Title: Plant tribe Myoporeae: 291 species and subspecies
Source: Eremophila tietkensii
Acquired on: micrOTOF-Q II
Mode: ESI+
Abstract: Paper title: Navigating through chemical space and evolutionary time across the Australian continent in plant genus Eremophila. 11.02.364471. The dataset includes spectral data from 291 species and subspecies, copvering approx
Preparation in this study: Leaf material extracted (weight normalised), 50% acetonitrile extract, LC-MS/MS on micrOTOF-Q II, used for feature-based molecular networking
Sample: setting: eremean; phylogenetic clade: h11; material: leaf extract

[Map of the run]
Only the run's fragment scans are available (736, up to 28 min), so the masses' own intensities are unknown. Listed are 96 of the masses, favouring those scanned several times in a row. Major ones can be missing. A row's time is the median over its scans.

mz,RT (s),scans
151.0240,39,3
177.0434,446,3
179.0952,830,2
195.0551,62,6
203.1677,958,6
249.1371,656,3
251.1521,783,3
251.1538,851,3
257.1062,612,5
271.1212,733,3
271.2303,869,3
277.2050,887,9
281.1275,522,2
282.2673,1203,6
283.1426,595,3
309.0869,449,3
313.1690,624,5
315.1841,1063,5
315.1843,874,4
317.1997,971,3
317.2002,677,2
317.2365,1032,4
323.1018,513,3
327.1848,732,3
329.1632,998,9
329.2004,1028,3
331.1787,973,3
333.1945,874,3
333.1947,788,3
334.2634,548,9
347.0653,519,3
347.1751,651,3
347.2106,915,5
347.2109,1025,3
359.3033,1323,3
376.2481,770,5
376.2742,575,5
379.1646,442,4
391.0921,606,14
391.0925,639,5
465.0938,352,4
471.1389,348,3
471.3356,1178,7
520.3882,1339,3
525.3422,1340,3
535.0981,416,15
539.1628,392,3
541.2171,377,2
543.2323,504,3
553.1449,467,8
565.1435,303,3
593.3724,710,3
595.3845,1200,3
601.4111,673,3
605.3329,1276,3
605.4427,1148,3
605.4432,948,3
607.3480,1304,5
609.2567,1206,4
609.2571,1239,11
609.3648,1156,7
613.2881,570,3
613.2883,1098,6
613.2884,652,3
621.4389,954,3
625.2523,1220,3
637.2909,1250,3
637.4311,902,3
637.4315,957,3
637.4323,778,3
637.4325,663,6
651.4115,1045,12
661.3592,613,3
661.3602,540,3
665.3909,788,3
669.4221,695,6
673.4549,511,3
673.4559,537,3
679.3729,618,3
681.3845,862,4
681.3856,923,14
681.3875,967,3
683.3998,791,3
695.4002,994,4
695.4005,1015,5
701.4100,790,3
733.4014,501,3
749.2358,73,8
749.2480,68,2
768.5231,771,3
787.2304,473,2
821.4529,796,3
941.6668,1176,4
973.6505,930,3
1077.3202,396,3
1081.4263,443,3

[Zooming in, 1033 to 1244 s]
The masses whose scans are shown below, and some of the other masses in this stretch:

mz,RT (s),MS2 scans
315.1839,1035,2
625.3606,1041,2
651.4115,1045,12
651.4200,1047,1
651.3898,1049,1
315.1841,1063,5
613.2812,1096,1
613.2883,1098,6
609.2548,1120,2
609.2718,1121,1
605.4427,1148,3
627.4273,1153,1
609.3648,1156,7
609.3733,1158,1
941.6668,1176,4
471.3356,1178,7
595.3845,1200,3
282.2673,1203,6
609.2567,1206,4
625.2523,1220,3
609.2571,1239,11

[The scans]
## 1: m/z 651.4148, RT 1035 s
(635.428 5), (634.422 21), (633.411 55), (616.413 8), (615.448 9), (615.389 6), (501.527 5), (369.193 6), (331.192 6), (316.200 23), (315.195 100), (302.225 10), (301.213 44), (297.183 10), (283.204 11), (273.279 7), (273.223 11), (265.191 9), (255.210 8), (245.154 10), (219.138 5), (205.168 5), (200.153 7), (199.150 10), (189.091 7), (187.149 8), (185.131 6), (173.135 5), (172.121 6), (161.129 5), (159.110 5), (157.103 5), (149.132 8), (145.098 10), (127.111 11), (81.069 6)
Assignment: Ion formula probably C36H59O10+. The call may need more than this one scan.
Peaks: 615.389 C36H55O8+; 369.193 C19H29O7+; 331.192 C20H27O4+; 315.195 C20H27O3+; 301.213 C20H29O2+; 297.183 C20H25O2+; 283.204 C20H27O+; 273.279 C17H37O2+; 273.223 C19H29O+; 255.210 C19H27+; 245.154 C16H21O2+; 219.138 C14H19O2+; 189.091 C12H13O2+; 187.149 C14H19+; 185.131 C14H17+; 149.132 C11H17+; 127.111 C8H15O+; 81.069 C6H9+

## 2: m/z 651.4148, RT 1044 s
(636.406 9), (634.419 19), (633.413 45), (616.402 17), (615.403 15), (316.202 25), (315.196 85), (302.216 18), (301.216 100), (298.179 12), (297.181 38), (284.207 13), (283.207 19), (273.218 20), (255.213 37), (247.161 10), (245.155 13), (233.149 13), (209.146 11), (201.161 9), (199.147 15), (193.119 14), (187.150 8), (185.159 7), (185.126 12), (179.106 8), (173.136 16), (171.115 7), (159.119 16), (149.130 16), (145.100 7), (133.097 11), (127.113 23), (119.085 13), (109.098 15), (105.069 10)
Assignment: Ion formula probably C36H59O10+. The call may need more than this one scan.
Peaks: 315.196 C20H27O3+; 301.216 C20H29O2+; 283.207 C20H27O+; 273.218 C19H29O+; 255.213 C19H27+; 245.155 C16H21O2+; 199.147 C15H19+; 179.106 C11H15O2+; 145.100 C11H13+; 127.113 C8H15O+; 119.085 C9H11+; 105.069 C8H9+

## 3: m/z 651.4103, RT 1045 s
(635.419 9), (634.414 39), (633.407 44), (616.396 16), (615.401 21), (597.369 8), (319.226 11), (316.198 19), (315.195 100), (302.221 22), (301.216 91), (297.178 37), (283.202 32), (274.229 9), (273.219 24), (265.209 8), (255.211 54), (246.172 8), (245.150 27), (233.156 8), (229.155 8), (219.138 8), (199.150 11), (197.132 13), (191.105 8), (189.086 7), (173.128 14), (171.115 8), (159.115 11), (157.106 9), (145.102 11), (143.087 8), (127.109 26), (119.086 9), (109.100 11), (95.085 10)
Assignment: Ion formula probably C36H59O10+. The call may need more than this one scan.
Peaks: 597.369 C32H53O10+; 319.226 C20H31O3+; 315.195 C20H27O3+; 301.216 C20H29O2+; 273.219 C19H29O+; 255.211 C19H27+; 233.156 C15H21O2+; 219.138 C14H19O2+; 199.150 C15H19+; 197.132 C15H17+; 191.105 C12H15O2+; 159.115 C12H15+; 145.102 C11H13+; 143.087 C11H11+; 119.086 C9H11+; 109.100 C8H13+; 95.085 C7H11+

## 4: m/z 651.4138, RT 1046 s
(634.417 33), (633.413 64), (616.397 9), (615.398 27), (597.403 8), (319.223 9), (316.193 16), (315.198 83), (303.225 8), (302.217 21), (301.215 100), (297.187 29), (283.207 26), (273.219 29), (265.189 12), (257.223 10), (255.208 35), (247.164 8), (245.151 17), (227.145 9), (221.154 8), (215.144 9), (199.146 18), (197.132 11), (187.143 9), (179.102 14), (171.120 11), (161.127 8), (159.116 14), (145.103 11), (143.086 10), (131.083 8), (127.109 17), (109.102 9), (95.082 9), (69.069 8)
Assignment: Ion formula probably C36H59O10+. The call may need more than this one scan.
Peaks: 597.403 C33H57O9+; 319.223 C20H31O3+; 315.198 C20H27O3+; 301.215 C20H29O2+; 283.207 C20H27O+; 273.219 C19H29O+; 257.223 C19H29+; 255.208 C19H27+; 245.151 C16H21O2+; 227.145 C16H19O+; 221.154 C14H21O2+; 215.144 C15H19O+; 199.146 C15H19+; 197.132 C15H17+; 159.116 C12H15+; 143.086 C11H11+; 131.083 C10H11+; 109.102 C8H13+; 69.069 C5H9+

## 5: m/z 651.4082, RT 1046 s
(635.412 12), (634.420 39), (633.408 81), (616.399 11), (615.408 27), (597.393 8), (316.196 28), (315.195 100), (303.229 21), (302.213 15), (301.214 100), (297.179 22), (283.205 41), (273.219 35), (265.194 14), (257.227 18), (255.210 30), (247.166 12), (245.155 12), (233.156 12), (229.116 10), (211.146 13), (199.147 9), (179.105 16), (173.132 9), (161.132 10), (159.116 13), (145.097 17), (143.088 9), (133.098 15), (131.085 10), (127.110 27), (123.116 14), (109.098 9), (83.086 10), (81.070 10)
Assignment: Ion formula probably C36H59O10+. The call may need more than this one scan.
Peaks: 597.393 C33H57O9+; 315.195 C20H27O3+; 303.229 C20H31O2+; 301.214 C20H29O2+; 283.205 C20H27O+; 273.219 C19H29O+; 265.194 C20H25+; 257.227 C19H29+; 255.210 C19H27+; 247.166 C16H23O2+; 245.155 C16H21O2+; 233.156 C15H21O2+; 211.146 C16H19+; 199.147 C15H19+; 179.105 C11H15O2+; 173.132 C13H17+; 161.132 C12H17+; 159.116 C12H15+; 131.085 C10H11+; 127.110 C8H15O+; 123.116 C9H15+; 83.086 C6H11+; 81.070 C6H9+

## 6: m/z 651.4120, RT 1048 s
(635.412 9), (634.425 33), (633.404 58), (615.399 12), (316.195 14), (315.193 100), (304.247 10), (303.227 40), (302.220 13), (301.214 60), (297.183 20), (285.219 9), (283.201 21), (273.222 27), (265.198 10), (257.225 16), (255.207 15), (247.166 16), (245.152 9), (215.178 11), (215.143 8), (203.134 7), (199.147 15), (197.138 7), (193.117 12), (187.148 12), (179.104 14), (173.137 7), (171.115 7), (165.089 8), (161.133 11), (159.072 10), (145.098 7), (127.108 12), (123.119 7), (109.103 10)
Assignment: Ion formula probably C36H59O10+. The call may need more than this one scan.
Peaks: 633.404 C36H57O9+; 315.193 C20H27O3+; 301.214 C20H29O2+; 297.183 C20H25O2+; 285.219 C20H29O+; 273.222 C19H29O+; 257.225 C19H29+; 247.166 C16H23O2+; 245.152 C16H21O2+; 215.178 C16H23+; 215.143 C15H19O+; 199.147 C15H19+; 187.148 C14H19+; 171.115 C13H15+; 165.089 C10H13O2+; 161.133 C12H17+; 109.103 C8H13+

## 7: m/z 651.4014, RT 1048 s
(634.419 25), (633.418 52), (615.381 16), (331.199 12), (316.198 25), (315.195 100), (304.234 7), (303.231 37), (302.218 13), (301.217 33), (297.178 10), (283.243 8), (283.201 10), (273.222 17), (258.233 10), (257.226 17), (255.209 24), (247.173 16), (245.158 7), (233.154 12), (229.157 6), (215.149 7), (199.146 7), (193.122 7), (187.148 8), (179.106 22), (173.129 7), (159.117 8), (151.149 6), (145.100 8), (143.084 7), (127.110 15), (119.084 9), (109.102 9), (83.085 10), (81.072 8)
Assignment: Ion formula probably C36H59O10+. The call may need more than this one scan.
Peaks: 315.195 C20H27O3+; 303.231 C20H31O2+; 301.217 C20H29O2+; 283.243 C21H31+; 273.222 C19H29O+; 257.226 C19H29+; 255.209 C19H27+; 233.154 C15H21O2+; 229.157 C16H21O+; 199.146 C15H19+; 193.122 C12H17O2+; 187.148 C14H19+; 179.106 C11H15O2+; 159.117 C12H15+; 151.149 C11H19+; 145.100 C11H13+; 143.084 C11H11+; 127.110 C8H15O+; 119.084 C9H11+; 109.102 C8H13+; 83.085 C6H11+

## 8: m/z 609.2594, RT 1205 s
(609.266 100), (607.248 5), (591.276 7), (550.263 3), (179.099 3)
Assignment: Ion formula probably C32H42NaO10+. A better scan would help confirm this.

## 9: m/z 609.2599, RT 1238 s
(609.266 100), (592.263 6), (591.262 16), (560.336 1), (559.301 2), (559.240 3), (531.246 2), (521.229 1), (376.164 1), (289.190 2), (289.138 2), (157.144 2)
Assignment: Ion formula probably C32H42NaO10+. A better scan would help confirm this.
Peaks: 609.266 C32H42NaO10+ (precursor); 591.262 C32H40NaO9+; 289.138 C15H22NaO4+

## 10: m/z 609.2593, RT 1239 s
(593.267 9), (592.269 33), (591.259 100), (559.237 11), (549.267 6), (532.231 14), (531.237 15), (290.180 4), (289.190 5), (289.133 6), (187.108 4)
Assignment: Ion formula probably C32H42NaO10+. A better scan would help confirm this.
Peaks: 591.259 C32H40NaO9+; 187.108 C11H16NaO+

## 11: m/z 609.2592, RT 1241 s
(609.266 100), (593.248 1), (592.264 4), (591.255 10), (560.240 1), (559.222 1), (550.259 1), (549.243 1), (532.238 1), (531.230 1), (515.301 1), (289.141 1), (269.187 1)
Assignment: Ion formula probably C32H42NaO10+. A better scan would help confirm this.
Peaks: 609.266 C32H42NaO10+ (precursor); 591.255 C32H40NaO9+; 549.243 C30H38NaO8+; 531.230 C30H36NaO7+

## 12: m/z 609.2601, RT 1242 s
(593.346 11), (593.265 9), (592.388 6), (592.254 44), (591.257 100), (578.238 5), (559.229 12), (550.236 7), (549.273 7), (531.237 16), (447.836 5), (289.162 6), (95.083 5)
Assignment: Ion formula probably C32H42NaO10+. A better scan would help confirm this.
Peaks: 591.257 C32H40NaO9+

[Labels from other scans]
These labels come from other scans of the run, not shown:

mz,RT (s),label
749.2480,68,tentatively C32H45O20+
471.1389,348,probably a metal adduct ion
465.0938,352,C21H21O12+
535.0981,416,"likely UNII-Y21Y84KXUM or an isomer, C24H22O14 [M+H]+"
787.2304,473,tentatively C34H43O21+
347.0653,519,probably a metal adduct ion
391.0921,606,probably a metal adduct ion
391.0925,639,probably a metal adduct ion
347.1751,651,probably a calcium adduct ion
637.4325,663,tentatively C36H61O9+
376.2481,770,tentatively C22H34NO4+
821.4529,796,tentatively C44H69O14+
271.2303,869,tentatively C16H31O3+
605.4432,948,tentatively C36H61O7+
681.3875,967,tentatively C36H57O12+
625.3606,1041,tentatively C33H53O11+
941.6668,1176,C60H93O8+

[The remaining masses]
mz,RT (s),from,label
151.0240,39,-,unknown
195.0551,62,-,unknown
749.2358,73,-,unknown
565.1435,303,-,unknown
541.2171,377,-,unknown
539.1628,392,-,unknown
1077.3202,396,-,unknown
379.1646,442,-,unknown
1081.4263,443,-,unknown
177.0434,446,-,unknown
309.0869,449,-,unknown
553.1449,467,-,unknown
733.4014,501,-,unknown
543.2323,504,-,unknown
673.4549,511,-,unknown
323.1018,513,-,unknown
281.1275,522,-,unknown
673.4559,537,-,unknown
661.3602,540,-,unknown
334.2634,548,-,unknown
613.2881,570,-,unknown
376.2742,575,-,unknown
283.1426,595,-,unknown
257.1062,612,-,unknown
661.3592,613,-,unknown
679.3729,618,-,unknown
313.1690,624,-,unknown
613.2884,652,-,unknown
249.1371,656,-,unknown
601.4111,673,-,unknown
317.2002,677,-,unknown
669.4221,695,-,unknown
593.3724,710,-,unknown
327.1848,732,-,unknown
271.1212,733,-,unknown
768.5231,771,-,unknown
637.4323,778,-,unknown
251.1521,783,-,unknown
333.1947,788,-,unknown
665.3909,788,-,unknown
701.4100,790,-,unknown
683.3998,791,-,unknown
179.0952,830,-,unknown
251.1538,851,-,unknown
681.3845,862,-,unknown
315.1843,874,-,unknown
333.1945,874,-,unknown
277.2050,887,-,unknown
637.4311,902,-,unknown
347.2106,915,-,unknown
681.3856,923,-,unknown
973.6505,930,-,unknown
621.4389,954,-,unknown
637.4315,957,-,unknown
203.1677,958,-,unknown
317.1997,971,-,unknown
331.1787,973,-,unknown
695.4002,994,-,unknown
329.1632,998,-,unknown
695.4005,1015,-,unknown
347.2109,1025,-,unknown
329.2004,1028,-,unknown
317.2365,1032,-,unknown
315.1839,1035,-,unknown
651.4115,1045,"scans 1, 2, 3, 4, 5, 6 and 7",tentatively C36H59O10+
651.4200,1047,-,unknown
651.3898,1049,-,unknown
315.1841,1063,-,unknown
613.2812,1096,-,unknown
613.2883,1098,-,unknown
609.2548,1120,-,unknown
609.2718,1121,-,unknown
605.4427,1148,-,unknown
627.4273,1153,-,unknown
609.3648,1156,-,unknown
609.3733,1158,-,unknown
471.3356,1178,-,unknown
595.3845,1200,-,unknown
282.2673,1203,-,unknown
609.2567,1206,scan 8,tentatively C32H42NaO10+
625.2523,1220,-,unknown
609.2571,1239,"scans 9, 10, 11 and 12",tentatively C32H42NaO10+
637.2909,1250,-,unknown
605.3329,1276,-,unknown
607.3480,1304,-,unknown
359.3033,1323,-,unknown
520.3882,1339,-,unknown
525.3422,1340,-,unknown